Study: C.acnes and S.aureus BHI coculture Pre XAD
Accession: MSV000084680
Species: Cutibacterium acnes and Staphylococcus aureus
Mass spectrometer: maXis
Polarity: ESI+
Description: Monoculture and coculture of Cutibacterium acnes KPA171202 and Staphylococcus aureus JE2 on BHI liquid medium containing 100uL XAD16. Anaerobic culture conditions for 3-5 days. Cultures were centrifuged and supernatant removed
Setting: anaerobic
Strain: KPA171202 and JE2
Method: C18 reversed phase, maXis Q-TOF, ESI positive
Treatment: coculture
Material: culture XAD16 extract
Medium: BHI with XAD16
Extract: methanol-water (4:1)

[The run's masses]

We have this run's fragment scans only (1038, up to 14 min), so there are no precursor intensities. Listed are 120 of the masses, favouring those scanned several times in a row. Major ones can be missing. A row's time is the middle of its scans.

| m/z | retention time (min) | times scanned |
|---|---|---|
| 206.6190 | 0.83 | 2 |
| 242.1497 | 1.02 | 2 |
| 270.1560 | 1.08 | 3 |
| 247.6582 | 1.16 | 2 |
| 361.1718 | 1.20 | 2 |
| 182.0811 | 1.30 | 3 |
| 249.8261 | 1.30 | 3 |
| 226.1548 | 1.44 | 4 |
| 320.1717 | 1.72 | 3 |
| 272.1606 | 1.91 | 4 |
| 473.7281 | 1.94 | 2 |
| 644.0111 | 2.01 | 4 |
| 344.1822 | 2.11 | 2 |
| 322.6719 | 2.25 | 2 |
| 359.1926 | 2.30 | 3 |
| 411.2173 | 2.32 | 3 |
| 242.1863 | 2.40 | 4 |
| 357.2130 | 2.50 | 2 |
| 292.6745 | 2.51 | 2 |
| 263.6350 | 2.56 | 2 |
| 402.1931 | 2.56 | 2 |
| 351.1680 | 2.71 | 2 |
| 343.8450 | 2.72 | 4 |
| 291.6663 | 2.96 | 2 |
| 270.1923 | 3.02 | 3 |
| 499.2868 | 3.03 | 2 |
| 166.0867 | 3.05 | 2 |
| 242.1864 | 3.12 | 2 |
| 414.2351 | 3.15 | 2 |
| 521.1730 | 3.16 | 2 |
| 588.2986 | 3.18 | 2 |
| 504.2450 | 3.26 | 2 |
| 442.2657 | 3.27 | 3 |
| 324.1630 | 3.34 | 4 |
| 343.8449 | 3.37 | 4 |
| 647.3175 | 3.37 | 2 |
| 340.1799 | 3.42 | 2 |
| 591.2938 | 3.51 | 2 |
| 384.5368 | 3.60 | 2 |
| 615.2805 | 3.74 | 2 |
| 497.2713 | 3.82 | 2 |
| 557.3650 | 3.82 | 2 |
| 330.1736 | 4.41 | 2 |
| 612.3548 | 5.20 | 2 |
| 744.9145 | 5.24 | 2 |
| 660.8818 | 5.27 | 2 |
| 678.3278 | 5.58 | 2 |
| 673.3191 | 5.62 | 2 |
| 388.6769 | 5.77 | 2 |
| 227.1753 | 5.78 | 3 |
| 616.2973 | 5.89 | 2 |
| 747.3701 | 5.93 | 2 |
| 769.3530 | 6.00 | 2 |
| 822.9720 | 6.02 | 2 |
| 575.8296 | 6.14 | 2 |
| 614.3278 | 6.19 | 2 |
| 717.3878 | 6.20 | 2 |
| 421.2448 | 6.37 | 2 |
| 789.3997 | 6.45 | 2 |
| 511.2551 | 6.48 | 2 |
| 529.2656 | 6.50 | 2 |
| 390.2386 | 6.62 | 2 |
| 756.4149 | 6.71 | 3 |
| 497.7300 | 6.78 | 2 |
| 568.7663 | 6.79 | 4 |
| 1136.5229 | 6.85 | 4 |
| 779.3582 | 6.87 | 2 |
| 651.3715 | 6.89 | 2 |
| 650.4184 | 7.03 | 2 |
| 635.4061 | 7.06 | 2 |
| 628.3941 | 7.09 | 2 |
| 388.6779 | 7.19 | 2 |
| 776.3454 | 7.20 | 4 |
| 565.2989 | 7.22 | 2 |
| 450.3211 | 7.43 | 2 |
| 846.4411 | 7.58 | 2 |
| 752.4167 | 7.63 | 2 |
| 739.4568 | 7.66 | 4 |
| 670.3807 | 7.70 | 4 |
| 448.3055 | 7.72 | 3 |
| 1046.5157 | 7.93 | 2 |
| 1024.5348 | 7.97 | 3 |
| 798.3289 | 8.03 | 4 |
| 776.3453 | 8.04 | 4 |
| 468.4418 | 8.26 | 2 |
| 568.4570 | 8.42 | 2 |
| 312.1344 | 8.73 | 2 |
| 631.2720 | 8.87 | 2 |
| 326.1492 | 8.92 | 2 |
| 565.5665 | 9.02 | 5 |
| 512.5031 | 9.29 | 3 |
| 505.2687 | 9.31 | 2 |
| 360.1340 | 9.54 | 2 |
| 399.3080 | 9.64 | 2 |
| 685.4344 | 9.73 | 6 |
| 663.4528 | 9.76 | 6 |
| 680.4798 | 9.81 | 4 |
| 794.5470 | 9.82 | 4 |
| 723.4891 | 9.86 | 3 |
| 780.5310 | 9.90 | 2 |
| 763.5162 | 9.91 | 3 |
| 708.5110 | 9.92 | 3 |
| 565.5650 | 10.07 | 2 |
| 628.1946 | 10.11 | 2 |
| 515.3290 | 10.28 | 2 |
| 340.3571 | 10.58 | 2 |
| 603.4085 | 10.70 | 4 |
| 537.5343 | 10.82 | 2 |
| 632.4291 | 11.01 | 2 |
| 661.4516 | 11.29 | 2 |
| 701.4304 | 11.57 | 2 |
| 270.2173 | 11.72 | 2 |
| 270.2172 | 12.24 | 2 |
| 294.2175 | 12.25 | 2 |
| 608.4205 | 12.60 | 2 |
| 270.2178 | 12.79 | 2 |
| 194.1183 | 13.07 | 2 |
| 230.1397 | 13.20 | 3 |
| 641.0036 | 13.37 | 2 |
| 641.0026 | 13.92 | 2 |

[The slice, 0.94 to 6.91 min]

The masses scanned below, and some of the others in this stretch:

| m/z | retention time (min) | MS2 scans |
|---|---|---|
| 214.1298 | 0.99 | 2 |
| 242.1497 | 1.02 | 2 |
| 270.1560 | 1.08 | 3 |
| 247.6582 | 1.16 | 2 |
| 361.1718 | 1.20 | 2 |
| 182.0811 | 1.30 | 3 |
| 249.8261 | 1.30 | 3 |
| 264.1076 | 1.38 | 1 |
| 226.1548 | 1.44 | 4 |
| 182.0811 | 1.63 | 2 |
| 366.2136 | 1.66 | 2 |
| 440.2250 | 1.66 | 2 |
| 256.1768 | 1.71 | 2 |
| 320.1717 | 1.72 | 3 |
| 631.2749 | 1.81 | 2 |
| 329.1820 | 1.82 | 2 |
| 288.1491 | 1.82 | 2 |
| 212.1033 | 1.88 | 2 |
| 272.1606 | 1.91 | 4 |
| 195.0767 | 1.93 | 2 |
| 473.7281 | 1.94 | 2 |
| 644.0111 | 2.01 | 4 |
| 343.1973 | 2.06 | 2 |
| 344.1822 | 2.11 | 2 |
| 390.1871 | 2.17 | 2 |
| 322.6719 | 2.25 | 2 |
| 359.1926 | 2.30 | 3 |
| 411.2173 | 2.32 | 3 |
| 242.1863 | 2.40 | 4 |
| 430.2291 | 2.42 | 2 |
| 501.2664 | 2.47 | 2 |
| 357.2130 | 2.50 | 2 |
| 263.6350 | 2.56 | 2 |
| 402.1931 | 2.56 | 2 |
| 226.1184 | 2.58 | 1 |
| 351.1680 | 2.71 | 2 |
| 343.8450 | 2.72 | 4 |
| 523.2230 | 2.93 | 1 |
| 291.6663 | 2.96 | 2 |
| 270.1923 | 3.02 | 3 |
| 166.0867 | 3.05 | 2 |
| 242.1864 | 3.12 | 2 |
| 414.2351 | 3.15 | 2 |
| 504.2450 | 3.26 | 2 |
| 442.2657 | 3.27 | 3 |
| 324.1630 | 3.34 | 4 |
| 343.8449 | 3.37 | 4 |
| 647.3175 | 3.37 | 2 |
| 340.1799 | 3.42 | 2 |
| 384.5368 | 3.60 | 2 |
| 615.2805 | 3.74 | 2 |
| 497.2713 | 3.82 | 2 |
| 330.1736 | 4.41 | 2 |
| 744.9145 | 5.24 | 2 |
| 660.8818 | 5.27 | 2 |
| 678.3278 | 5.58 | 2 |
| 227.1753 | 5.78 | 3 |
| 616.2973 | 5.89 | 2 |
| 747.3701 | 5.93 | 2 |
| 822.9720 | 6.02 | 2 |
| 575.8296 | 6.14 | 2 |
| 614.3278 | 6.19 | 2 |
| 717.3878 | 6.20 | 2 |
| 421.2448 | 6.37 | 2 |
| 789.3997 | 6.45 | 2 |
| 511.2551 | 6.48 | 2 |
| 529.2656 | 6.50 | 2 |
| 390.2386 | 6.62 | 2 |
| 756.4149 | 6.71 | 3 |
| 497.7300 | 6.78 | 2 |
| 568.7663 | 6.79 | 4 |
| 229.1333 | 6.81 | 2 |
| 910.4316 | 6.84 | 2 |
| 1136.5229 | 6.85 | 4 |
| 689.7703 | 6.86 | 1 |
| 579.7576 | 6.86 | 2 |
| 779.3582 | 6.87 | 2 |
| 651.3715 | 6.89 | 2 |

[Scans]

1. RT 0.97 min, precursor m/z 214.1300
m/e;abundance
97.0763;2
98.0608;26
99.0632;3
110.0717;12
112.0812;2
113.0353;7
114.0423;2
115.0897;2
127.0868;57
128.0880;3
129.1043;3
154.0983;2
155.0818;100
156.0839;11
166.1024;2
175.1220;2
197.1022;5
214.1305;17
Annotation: Ion C8H16N5O2+, likely [M+H]+ of C8H15N5O2; structure open. Likely class: Carboxylic acids and derivatives.
Ranked candidates for C8H15N5O2 [M+H]+:
  2-[3-[(2S)-3,6-dioxopiperazin-2-yl]propyl]guanidine, NC(N)=NCCCC1NC(=O)CNC1=O (0.47)
  something else (0.53)
Peaks:
  m/z 214.1305 C8H16N5O2+ (precursor)
  m/z 155.0818 C7H11N2O2+ (CH5N3 lost)
  m/z 127.0868 C6H11N2O+ (C2H5N3O lost)
  m/z 113.0353 C4H5N2O2+
  m/z 110.0717 C5H8N3+
  m/z 98.0608 C5H8NO+

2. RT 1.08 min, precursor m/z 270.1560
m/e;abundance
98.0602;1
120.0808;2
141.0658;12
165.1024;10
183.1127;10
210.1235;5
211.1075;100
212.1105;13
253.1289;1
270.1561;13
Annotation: Ion C11H20N5O3+, likely [M+H]+ of C11H19N5O3; structure open. Likely class: Carboxylic acids and derivatives.
Ranked candidates for C11H19N5O3 [M+H]+:
  N=C(N)NCCCC1NC(=O)C2CC(O)CN2C1=O (in silico) (0.15)
  NC(N)=NCCCC1NC2CCC(C(=O)O)N2C1=O (in silico) (0.03)
  something else (0.82)
Peaks:
  m/z 270.1561 C11H20N5O3+ (precursor)
  m/z 211.1075 C10H15N2O3+ (CH5N3 lost)
  m/z 210.1235 C10H16N3O2+ (CH4N2O lost)
  m/z 183.1127 C9H15N2O2+ (C2H5N3O lost)
  m/z 165.1024 C9H13N2O+
  m/z 141.0658 C6H9N2O2+

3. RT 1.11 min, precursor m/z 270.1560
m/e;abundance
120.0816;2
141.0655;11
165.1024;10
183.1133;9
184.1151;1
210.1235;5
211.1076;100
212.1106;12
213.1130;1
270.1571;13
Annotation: Ion C11H20N5O3+, likely [M+H]+ of C11H19N5O3; structure open. Likely class: Carboxylic acids and derivatives.
Ranked candidates for C11H19N5O3 [M+H]+:
  N=C(N)NCCCC1NC(=O)C2CC(O)CN2C1=O (in silico) (0.15)
  NC(N)=NCCCC1NC2CCC(C(=O)O)N2C1=O (in silico) (0.03)
  something else (0.82)
Peaks:
  m/z 270.1571 C11H20N5O3+ (precursor)
  m/z 211.1076 C10H15N2O3+ (CH5N3 lost)
  m/z 210.1235 C10H16N3O2+ (CH4N2O lost)
  m/z 183.1133 C9H15N2O2+ (C2H5N3O lost)
  m/z 165.1024 C9H13N2O+
  m/z 141.0655 C6H9N2O2+

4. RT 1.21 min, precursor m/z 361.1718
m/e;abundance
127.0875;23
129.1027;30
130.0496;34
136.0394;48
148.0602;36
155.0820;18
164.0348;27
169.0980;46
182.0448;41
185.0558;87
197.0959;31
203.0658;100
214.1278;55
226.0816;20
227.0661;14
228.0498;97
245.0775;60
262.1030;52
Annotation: Ion C14H25N4O7+, likely [M+H]+ of C14H24N4O7; structure open.
Ranked candidates for C14H24N4O7 [M+H]+:
  Val-Asn-Glu, CC(C)C(N)C(=O)NC(CC(N)=O)C(=O)NC(CCC(=O)O)C(=O)O (0.47)
  something else (0.53)
Peaks:
  m/z 262.1030 C9H16N3O6+ (C5H9NO lost)
  m/z 245.0775 C9H13N2O6+
  m/z 228.0498 C9H10NO6+
  m/z 227.0661 C9H11N2O5+
  m/z 226.0816 C9H12N3O4+
  m/z 203.0658 C7H11N2O5+
  m/z 185.0558 C7H9N2O4+
  m/z 182.0448 C8H8NO4+
  m/z 169.0980 C8H13N2O2+
  m/z 164.0348 C8H6NO3+
  m/z 155.0820 C7H11N2O2+
  m/z 148.0602 C5H10NO4+
  m/z 136.0394 C7H6NO2+
  m/z 130.0496 C5H8NO3+
  m/z 129.1027 C6H13N2O+
  m/z 127.0875 C6H11N2O+

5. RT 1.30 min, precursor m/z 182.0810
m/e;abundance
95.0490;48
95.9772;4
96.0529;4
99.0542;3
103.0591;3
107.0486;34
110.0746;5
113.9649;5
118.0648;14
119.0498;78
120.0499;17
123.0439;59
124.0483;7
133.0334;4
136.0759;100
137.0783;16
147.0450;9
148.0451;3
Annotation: C9H11NO3, [M+H]+: Tyrosine or an isomer (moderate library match). NC(Cc1ccc(O)cc1)C(=O)O The spectrum does not separate it from o-Tyrosine (NC(Cc1ccccc1O)C(=O)O). Class: Organic acids and derivatives > Carboxylic acids and derivatives.
Peaks:
  m/z 147.0450 C9H7O2+ (H2O + NH3 lost)
  m/z 136.0759 C8H10NO+ (CH2O2 lost)
  m/z 123.0439 C7H7O2+ (C2H5NO lost)
  m/z 119.0498 C8H7O+ (CH5NO2 lost)
  m/z 118.0648 C8H8N+ (CH2O2 + H2O lost)
  m/z 95.0490 C6H7O+ (C3H5NO2 lost)

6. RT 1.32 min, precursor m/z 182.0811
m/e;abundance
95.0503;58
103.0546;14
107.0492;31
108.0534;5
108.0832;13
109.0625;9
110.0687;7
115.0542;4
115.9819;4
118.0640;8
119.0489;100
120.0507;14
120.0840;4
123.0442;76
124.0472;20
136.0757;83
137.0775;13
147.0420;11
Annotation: Best structure, with high confidence: Tyrosine, NC(Cc1ccc(O)cc1)C(=O)O (C9H11NO3, [M+H]+). Likely class: Carboxylic acids and derivatives.
Ranked candidates for C9H11NO3 [M+H]+:
  Tyrosine, NC(Cc1ccc(O)cc1)C(=O)O (0.96)
  something else (0.04)
Peaks:
  m/z 136.0757 C8H10NO+ tyrosine immonium
  m/z 123.0442 C7H7O2+ (C2H5NO lost)
  m/z 119.0489 C8H7O+ (CH5NO2 lost)
  m/z 107.0492 C7H7O+ hydroxybenzyl
  m/z 103.0546 C8H7+ (CH5NO3 lost)
  m/z 95.0503 C6H7O+ from *c1ccc(O)cc1

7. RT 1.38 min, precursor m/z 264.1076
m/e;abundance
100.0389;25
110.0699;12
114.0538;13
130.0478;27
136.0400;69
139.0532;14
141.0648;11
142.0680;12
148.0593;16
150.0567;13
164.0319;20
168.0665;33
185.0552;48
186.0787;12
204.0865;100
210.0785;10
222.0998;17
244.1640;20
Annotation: Tentative composition C10H18NO7+. The call may need more than this one scan.
Peaks:
  m/z 204.0865 C8H14NO5+ (C2H4O2 lost)
  m/z 168.0665 C8H10NO3+
  m/z 136.0400 C7H6NO2+
  m/z 100.0389 C4H6NO2+

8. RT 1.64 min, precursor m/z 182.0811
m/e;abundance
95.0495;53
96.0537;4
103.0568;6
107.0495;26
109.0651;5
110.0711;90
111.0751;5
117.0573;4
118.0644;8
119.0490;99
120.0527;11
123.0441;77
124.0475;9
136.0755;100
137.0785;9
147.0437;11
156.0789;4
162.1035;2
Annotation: Best structure, with high confidence: Tyrosine, NC(Cc1ccc(O)cc1)C(=O)O (C9H11NO3, [M+H]+). Likely class: Carboxylic acids and derivatives.
Ranked candidates for C9H11NO3 [M+H]+:
  Tyrosine, NC(Cc1ccc(O)cc1)C(=O)O (0.97)
  something else (0.03)
Peaks:
  m/z 147.0437 C9H7O2+ (H2O + NH3 lost)
  m/z 136.0755 C8H10NO+ tyrosine immonium
  m/z 123.0441 C7H7O2+ (C2H5NO lost)
  m/z 119.0490 C8H7O+ (CH5NO2 lost)
  m/z 118.0644 C8H8N+ (CH2O2 + H2O lost)
  m/z 109.0651 C7H9O+ from *Cc1ccc(O)cc1
  m/z 107.0495 C7H7O+ hydroxybenzyl
  m/z 95.0495 C6H7O+ from *c1ccc(O)cc1

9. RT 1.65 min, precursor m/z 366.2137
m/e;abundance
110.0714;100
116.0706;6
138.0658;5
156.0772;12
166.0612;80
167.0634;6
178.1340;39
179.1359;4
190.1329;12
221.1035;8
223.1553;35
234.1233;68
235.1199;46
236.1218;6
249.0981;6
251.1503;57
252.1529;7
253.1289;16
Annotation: Ion C17H28N5O4+, likely [M+H]+ of C17H27N5O4; structure open.
Ranked candidates for C17H27N5O4 [M+H]+:
  CC(C)CC(N)C(=O)NC(Cc1cnc[nH]1)C(=O)N1CCCC1C(=O)O (0.47)
  CCC(C)C(N)C(=O)NC(Cc1cnc[nH]1)C(=O)N1CCCC1C(=O)O (0.11)
  something else (0.42)
Peaks:
  m/z 253.1289 C11H17N4O3+
  m/z 251.1503 C12H19N4O2+
  m/z 249.0981 C11H13N4O3+
  m/z 235.1199 C11H15N4O2+
  m/z 234.1233 C12H16N3O2+
  m/z 223.1553 C11H19N4O+
  m/z 221.1035 C10H13N4O2+
  m/z 178.1340 C10H16N3+
  m/z 166.0612 C7H8N3O2+
  m/z 156.0772 C6H10N3O2+
  m/z 138.0658 C6H8N3O+
  m/z 116.0706 C5H10NO2+
  m/z 110.0714 C5H8N3+

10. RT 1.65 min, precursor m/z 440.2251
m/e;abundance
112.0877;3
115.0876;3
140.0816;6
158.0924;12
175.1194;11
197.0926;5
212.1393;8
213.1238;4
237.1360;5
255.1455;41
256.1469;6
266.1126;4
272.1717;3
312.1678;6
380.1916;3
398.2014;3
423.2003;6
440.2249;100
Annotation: Ion C18H30N7O6+, likely [M+H]+ of C18H29N7O6; structure open. Likely class: Polypeptides.
Ranked candidates for C18H29N7O6 [M+H]+:
  N=C(N)NCCCC(NC(=O)C1CCCN1C(=O)CNC(=O)C1CCC(=O)N1)C(=O)O (in silico) (0.16)
  something else (0.84)
Peaks:
  m/z 440.2249 C18H30N7O6+ (precursor)
  m/z 423.2003 C18H27N6O6+ (NH3 lost)
  m/z 312.1678 C13H22N5O4+
  m/z 272.1717 C11H22N5O3+
  m/z 255.1455 C11H19N4O3+
  m/z 213.1238 C10H17N2O3+
  m/z 212.1393 C10H18N3O2+
  m/z 197.0926 C9H13N2O3+
  m/z 175.1194 C6H15N4O2+
  m/z 158.0924 C6H12N3O2+
  m/z 140.0816 C6H10N3O+
  m/z 115.0876 C5H11N2O+
  m/z 112.0877 C5H10N3+

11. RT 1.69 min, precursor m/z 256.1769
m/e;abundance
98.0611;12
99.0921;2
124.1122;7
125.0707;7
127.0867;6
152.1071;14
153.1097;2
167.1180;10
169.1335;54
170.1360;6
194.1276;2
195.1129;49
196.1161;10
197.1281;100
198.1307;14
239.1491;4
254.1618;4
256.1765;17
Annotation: Ion C11H22N5O2+, likely [M+H]+ of C11H21N5O2; structure open. Likely class: Carboxylic acids and derivatives.
Ranked candidates for C11H21N5O2 [M+H]+:
  CC(C)C1NC(=O)C(CCCNC(=N)N)NC1=O (in silico) (0.17)
  something else (0.83)
Peaks:
  m/z 256.1765 C11H22N5O2+ (precursor)
  m/z 197.1281 C10H17N2O2+ (CH5N3 lost)
  m/z 195.1129 C10H15N2O2+ (CH7N3 lost)
  m/z 169.1335 C9H17N2O+ (C2H5N3O lost)
  m/z 167.1180 C9H15N2O+ (C2H7N3O lost)
  m/z 152.1071 C9H14NO+
  m/z 127.0867 C6H11N2O+
  m/z 125.0707 C6H9N2O+
  m/z 124.1122 C8H14N+
  m/z 98.0611 C5H8NO+

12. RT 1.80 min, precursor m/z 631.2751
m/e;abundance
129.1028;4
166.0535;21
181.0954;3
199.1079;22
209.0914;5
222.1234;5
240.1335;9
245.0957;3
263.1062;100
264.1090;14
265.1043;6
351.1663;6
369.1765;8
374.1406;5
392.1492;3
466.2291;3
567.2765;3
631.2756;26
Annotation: Ion C26H43N6O10S+, likely [M+H]+ of C26H42N6O10S; structure open. Likely class: Polypeptides.
Ranked candidates for C26H42N6O10S [M+H]+:
  CS(=O)CCC(NC(=O)C1CCCN1C(=O)C(CCC(=O)O)NC(=O)C(CCCCN)NC(=O)C1CCC(=O)N1)C(=O)O (in silico) (0.23)
  something else (0.77)
Peaks:
  m/z 631.2756 C26H43N6O10S+ (precursor)
  m/z 374.1406 C23H20NO4+
  m/z 222.1234 C11H16N3O2+
  m/z 199.1079 C9H15N2O3+
  m/z 166.0535 C5H12NO3S+

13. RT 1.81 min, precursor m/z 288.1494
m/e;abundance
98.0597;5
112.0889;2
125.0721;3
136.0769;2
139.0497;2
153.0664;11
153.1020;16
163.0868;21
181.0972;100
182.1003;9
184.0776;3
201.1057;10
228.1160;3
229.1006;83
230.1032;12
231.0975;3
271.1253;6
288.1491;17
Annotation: Ion C11H22N5O2S+, likely [M+H]+ of C11H21N5O2S; structure open.
Ranked candidates for C11H21N5O2S [M+H]+:
  CSCCC1NC(=O)C(CCCNC(=N)N)NC1=O (in silico) (0.20)
  something else (0.80)
Peaks:
  m/z 288.1491 C11H22N5O2S+ (precursor)
  m/z 229.1006 C10H17N2O2S+ (CH5N3 lost)
  m/z 201.1057 C9H17N2OS+ (C2H5N3O lost)
  m/z 181.0972 C9H13N2O2+
  m/z 163.0868 C9H11N2O+
  m/z 153.1020 C8H13N2O+
  m/z 153.0664 C7H9N2O2+
  m/z 98.0597 C5H8NO+

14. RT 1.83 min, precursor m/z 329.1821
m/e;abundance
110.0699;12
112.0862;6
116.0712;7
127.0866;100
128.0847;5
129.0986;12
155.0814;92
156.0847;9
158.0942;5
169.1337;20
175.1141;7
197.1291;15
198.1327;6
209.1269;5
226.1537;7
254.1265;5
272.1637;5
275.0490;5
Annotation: Ion C14H25N4O5+, likely [M+H]+ of C14H24N4O5; structure open. Likely class: Polypeptides.
Ranked candidates for C14H24N4O5 [M+H]+:
  CC(C)C(NC(=O)C1CCCN1C(=O)CN)C(=O)NCC(=O)O (in silico) (0.17)
  something else (0.83)
Peaks:
  m/z 197.1291 C10H17N2O2+
  m/z 169.1337 C9H17N2O+
  m/z 155.0814 C7H11N2O2+
  m/z 127.0866 C6H11N2O+
  m/z 116.0712 C5H10NO2+
  m/z 112.0862 C5H10N3+

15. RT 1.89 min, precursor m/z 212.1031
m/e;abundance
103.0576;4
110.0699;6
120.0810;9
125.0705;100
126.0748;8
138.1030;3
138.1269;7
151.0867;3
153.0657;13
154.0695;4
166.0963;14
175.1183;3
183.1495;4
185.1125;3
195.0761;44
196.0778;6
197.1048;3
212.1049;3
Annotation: Ion C9H14N3O3+, likely [M+H]+ of C9H13N3O3; structure open. Likely class: Carboxylic acids and derivatives.
Ranked candidates for C9H13N3O3 [M+H]+:
  NC(=O)CC1NC(=O)C2CCCN2C1=O (in silico) (0.06)
  2-amino-3-(4,6-dimethyl-2-oxopyrimidin-1-yl)propanoic acid, Cc1cc(C)n(CC(N)C(=O)O)c(=O)n1 (0.04)
  something else (0.90)
Peaks:
  m/z 212.1049 C9H14N3O3+ (precursor)
  m/z 195.0761 C9H11N2O3+ (NH3 lost)
  m/z 153.0657 C7H9N2O2+ (C2H5NO lost)
  m/z 125.0705 C6H9N2O+ (C3H5NO2 lost)
  m/z 120.0810 C8H10N+ (CH4N2O3 lost)

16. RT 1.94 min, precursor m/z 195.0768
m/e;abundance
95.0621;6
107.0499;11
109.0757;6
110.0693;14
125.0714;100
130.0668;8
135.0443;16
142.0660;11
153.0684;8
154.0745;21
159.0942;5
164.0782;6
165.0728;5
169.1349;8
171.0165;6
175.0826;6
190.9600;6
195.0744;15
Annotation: Appears at about the same time as scan 15, and the two masses fit one molecule, C9H13N3O3, as [M+H]+ there and [M+H-NH3]+ here. So this ion is probably C9H11N2O3+.
Peaks:
  m/z 195.0744 C9H11N2O3+ (precursor)
  m/z 154.0745 C7H10N2O2+•
  m/z 135.0443 C8H7O2+ (CH4N2O lost)
  m/z 125.0714 C6H9N2O+ (C3H2O2 lost)
  m/z 109.0757 C6H9N2+ (C3H2O3 lost)
  m/z 107.0499 C7H7O+ (C2H4N2O2 lost)

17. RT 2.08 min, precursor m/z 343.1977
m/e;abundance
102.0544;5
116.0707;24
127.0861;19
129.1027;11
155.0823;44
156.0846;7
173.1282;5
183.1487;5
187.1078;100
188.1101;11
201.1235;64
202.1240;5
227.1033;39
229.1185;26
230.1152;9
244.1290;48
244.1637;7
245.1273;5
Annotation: Ion C15H27N4O5+, likely [M+H]+ of C15H26N4O5; structure open. Likely class: Polypeptides.
Ranked candidates for C15H26N4O5 [M+H]+:
  CC(NC(=O)C1CCCN1C(=O)CNC(=O)C(N)C(C)C)C(=O)O (in silico) (0.12)
  something else (0.88)
Peaks:
  m/z 244.1290 C10H18N3O4+ (C5H9NO lost)
  m/z 229.1185 C10H17N2O4+
  m/z 227.1033 C10H15N2O4+
  m/z 201.1235 C9H17N2O3+
  m/z 187.1078 C8H15N2O3+
  m/z 183.1487 C10H19N2O+
  m/z 173.1282 C8H17N2O2+
  m/z 155.0823 C7H11N2O2+
  m/z 129.1027 C6H13N2O+
  m/z 127.0861 C6H11N2O+
  m/z 116.0707 C5H10NO2+
  m/z 102.0544 C4H8NO2+

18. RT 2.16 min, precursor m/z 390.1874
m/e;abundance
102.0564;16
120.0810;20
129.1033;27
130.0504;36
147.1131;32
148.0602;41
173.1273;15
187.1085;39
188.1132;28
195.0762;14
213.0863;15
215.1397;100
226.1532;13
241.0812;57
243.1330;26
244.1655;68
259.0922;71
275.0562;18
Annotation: Ion C16H28N3O8+, likely [M+H]+ of C16H27N3O8; structure open. Likely class: Polypeptides.
Ranked candidates for C16H27N3O8 [M+H]+:
  Leu-Glu-Glu, CC(C)CC(N)C(=O)NC(CCC(=O)O)C(=O)NC(CCC(=O)O)C(=O)O (0.14)
  Ile-Glu-Glu, CCC(C)C(N)C(=O)NC(CCC(=O)O)C(=O)NC(CCC(=O)O)C(=O)O (0.10)
  something else (0.76)
Peaks:
  m/z 259.0922 C10H15N2O6+
  m/z 244.1655 C11H22N3O3+
  m/z 241.0812 C10H13N2O5+
  m/z 215.1397 C10H19N2O3+
  m/z 213.0863 C9H13N2O4+
  m/z 195.0762 C9H11N2O3+
  m/z 187.1085 C8H15N2O3+
  m/z 148.0602 C5H10NO4+
  m/z 147.1131 C6H15N2O2+
  m/z 130.0504 C5H8NO3+
  m/z 129.1033 C6H13N2O+
  m/z 120.0810 C8H10N+

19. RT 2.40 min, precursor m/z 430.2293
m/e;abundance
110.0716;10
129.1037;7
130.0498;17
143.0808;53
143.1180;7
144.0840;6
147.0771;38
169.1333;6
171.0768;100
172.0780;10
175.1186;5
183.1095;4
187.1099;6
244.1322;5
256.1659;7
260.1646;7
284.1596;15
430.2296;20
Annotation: Ion C18H32N5O7+, likely [M+H]+ of C18H31N5O7; structure open.
Peaks:
  m/z 430.2296 C18H32N5O7+ (precursor)
  m/z 260.1646 C16H22NO2+
  m/z 256.1659 C12H22N3O3+
  m/z 183.1095 C4H15N4O4+
  m/z 175.1186 C6H15N4O2+
  m/z 171.0768 C7H11N2O3+
  m/z 169.1333 C9H17N2O+
  m/z 147.0771 C5H11N2O3+
  m/z 143.1180 C7H15N2O+
  m/z 143.0808 C6H11N2O2+
  m/z 130.0498 C5H8NO3+
  m/z 110.0716 C5H8N3+

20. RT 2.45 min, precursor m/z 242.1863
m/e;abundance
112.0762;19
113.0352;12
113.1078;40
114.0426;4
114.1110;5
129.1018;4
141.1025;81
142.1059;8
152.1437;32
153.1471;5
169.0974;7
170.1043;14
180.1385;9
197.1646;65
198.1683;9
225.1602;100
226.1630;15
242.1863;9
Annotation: Ion C12H24N3O2+, likely [M+H]+ of C12H23N3O2; structure open.
Ranked candidates for C12H23N3O2 [M+H]+:
  3-(4-aminobutyl)-6-(2-methylpropyl)piperazine-2,5-dione, CC(C)CC1NC(=O)C(CCCCN)NC1=O (0.25)
  3-(4-aminobutyl)-6-[(2S)-butan-2-yl]piperazine-2,5-dione, CCC(C)C1NC(=O)C(CCCCN)NC1=O (in silico) (0.06)
  something else (0.69)
Peaks:
  m/z 242.1863 C12H24N3O2+ (precursor)
  m/z 225.1602 C12H21N2O2+ (NH3 lost)
  m/z 197.1646 C11H21N2O+ (CH3NO lost)
  m/z 180.1385 C11H18NO+ (CH6N2O lost)
  m/z 169.0974 C8H13N2O2+ (C4H11N lost)
  m/z 152.1437 C10H18N+ (C2H6N2O2 lost)
  m/z 141.1025 C7H13N2O+
  m/z 113.1078 C6H13N2+
  m/z 113.0352 C4H5N2O2+
  m/z 112.0762 C6H10NO+

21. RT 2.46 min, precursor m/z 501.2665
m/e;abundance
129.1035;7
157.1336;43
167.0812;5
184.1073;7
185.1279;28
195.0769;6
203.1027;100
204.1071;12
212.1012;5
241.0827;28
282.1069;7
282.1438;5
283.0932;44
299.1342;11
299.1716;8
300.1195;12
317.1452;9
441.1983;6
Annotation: Ion C21H37N6O8+, likely [M+H]+ of C21H36N6O8; structure open. Likely class: Polypeptides.
Ranked candidates for C21H36N6O8 [M+H]+:
  CC(C)CC(NC(=O)C(C)N)C(=O)NC(CC(N)=O)C(=O)N1CCCC1C(=O)NC(CO)C(=O)O (in silico) (0.07)
  CCC(C)C(NC(=O)C(C)N)C(=O)NC(CC(N)=O)C(=O)N1CCCC1C(=O)NC(CO)C(=O)O (in silico) (0.04)
  something else (0.89)
Peaks:
  m/z 441.1983 C19H29N4O8+ (C2H8N2 lost)
  m/z 317.1452 C12H21N4O6+
  m/z 300.1195 C12H18N3O6+
  m/z 299.1342 C12H19N4O5+
  m/z 283.0932 C12H15N2O6+
  m/z 203.1027 C8H15N2O4+
  m/z 195.0769 C9H11N2O3+
  m/z 185.1279 C9H17N2O2+
  m/z 167.0812 C8H11N2O2+
  m/z 157.1336 C8H17N2O+

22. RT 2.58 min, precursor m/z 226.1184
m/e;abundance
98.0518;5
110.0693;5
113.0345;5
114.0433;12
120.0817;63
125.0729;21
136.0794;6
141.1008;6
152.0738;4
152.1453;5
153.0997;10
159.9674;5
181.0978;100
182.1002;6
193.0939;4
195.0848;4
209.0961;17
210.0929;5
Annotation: Tentative composition C10H16N3O3+. The call may need more than this one scan.
Ranked candidates for C10H15N3O3 [M+H]+:
  NC(=O)CCC1NC(=O)C2CCCN2C1=O (in silico) (0.13)
  NC(=O)C1CCC(=O)N2CCCC2C(=O)N1 (0.04)
  something else (0.83)
Peaks:
  m/z 181.0978 C9H13N2O2+ (CH3NO lost)
  m/z 120.0817 C8H10N+
  m/z 113.0345 C4H5N2O2+

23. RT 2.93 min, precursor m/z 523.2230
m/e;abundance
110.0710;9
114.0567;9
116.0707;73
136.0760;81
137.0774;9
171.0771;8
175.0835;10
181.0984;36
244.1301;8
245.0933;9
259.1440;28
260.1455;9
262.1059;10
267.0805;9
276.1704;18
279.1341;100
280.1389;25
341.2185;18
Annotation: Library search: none. No formula scored well. Fragments with one fitting formula: 171.0771 C7H11N2O3+, 136.0760 C8H10NO+, 116.0707 C5H10NO2+, 110.0710 C5H8N3+. Often a marker: 136.0760 (tyrosine immonium); isomers are possible.

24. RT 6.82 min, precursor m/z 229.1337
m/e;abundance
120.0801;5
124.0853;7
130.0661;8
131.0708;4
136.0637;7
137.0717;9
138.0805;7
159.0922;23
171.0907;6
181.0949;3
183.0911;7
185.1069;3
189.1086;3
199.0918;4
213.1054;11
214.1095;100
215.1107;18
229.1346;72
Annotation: Ion C14H17N2O+, likely [M+H]+ of C14H16N2O; structure open. The call may need more than this one scan.
Ranked candidates for C14H16N2O [M+H]+:
  Aureusimine B, CC(C)c1ncc(Cc2ccccc2)[nH]c1=O (0.50)
  something else (0.50)
Peaks:
  m/z 229.1346 C14H17N2O+ (precursor)
  m/z 214.1095 C13H14N2O+•
  m/z 183.0911 C12H11N2+ (C2H6O lost)
  m/z 159.0922 C10H11N2+ (C4H6O lost)
  m/z 137.0717 C7H9N2O+ (C7H8 lost)
  m/z 130.0661 C9H8N+ (C5H9NO lost)
  m/z 120.0801 C8H10N+

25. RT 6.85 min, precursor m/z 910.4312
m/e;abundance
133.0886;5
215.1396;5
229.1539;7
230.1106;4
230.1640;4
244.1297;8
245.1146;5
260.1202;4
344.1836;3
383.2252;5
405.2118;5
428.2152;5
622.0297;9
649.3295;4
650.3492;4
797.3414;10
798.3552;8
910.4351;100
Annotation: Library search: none. No formula scored well.

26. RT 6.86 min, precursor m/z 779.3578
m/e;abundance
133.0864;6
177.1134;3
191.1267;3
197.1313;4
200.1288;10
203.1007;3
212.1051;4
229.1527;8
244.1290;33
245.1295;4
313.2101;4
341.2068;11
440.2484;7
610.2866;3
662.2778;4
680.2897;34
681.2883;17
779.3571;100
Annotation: Tentative composition C37H52N6NaO11+. Another ion of the same compound would help confirm this.
Peaks:
  m/z 779.3571 C37H52N6NaO11+ (precursor)
  m/z 680.2897 C32H43N5NaO10+ (C5H9NO lost)
  m/z 662.2778 C32H41N5NaO9+
  m/z 244.1290 C10H18N3O4+
  m/z 229.1527 C9H22N2NaO3+
  m/z 212.1051 C12H15NNaO+
  m/z 203.1007 C6H16N2NaO4+
  m/z 200.1288 C10H18NO3+
  m/z 191.1267 C8H16N4Na+

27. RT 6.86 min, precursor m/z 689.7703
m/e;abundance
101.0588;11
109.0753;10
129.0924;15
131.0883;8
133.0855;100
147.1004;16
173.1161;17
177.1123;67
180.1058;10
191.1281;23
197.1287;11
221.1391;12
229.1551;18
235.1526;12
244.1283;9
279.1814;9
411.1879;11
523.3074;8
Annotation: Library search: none. No formula scored well.

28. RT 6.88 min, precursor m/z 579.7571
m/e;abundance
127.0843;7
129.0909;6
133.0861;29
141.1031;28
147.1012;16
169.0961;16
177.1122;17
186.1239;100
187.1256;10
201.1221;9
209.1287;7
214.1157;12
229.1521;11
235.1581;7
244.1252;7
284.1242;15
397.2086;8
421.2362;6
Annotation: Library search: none. No formula scored well. Fragments with one fitting formula: 141.1031 C7H13N2O+, 133.0861 C6H13O3+. Often a marker: 133.0861 (polyethylene glycol unit); isomers are possible.

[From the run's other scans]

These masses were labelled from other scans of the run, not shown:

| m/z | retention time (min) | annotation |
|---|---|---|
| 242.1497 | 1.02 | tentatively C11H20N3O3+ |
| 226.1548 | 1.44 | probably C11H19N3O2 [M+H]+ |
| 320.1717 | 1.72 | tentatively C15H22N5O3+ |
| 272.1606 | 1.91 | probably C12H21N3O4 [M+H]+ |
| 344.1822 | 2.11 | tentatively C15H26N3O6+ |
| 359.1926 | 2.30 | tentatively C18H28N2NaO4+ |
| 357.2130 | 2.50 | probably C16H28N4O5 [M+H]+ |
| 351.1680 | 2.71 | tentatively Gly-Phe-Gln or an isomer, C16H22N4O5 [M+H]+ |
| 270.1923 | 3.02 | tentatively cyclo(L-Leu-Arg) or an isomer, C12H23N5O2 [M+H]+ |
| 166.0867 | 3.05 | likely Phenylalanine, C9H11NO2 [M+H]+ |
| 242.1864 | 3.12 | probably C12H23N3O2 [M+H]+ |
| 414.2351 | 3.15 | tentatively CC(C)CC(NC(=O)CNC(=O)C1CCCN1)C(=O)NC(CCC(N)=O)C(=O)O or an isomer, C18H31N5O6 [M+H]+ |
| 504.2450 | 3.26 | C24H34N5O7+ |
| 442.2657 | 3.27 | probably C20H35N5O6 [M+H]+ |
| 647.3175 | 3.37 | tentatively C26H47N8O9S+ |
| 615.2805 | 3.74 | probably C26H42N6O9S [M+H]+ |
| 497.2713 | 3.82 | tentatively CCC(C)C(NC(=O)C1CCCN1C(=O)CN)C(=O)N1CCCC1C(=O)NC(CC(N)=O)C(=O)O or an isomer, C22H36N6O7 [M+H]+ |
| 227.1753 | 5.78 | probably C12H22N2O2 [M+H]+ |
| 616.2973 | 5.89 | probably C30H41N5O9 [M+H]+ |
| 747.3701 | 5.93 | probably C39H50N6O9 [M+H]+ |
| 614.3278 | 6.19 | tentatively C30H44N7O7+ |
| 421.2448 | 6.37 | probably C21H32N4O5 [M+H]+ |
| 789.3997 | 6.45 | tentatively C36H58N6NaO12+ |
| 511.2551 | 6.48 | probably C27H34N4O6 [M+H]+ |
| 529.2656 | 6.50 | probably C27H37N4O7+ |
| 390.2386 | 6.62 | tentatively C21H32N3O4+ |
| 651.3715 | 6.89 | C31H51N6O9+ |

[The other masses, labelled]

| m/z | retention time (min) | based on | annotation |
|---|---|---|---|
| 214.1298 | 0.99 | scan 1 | probably C8H15N5O2 [M+H]+ |
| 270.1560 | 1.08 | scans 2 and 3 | probably C11H19N5O3 [M+H]+ |
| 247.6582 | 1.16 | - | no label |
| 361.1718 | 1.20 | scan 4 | probably C14H24N4O7 [M+H]+ |
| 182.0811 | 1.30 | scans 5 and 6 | Tyrosine, C9H11NO3 [M+H]+ |
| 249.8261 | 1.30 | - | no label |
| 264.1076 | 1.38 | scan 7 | tentatively C10H18NO7+ |
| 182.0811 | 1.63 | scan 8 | Tyrosine, C9H11NO3 [M+H]+ |
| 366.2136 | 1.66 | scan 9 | probably C17H27N5O4 [M+H]+ |
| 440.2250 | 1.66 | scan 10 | probably C18H29N7O6 [M+H]+ |
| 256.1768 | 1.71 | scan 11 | probably C11H21N5O2 [M+H]+ |
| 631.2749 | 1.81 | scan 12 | probably C26H42N6O10S [M+H]+ |
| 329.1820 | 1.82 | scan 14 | probably C14H24N4O5 [M+H]+ |
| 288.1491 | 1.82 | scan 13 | probably C11H21N5O2S [M+H]+ |
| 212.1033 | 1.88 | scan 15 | probably C9H13N3O3 [M+H]+ |
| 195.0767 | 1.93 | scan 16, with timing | probably [M+H-NH3]+ of the molecule that gives 212.1033 (C9H13N3O3) |
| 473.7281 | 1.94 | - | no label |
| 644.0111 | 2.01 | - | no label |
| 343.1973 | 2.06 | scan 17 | probably C15H26N4O5 [M+H]+ |
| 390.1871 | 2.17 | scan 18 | probably C16H27N3O8 [M+H]+ |
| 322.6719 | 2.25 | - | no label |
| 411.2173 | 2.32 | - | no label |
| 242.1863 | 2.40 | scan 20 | probably C12H23N3O2 [M+H]+ |
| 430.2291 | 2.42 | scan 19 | probably C18H31N5O7 [M+H]+ |
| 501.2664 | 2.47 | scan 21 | probably C21H36N6O8 [M+H]+ |
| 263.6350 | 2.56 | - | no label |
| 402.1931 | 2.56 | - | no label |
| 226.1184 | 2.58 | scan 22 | tentatively C10H16N3O3+ |
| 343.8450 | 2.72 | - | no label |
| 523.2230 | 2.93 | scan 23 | no label |
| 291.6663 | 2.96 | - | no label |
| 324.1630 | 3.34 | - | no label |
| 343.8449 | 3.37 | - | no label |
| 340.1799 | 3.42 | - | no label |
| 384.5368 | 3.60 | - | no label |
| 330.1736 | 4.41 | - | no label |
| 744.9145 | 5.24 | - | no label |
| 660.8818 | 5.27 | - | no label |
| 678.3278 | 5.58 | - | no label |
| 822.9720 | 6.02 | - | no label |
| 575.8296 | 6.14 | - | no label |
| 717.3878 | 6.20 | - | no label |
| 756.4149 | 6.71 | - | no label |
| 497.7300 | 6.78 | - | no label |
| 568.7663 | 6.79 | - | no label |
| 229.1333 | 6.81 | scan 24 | probably C14H16N2O [M+H]+ |
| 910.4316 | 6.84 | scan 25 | no label |
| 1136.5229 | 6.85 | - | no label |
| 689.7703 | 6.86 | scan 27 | no label |
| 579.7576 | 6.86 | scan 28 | no label |
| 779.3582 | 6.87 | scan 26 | tentatively C37H52N6NaO11+ |

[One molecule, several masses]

- At 1.88 min, 2 masses probably come from one molecule, C9H13N3O3: 212.1033 [M+H]+ and 195.0767 [M+H-NH3]+.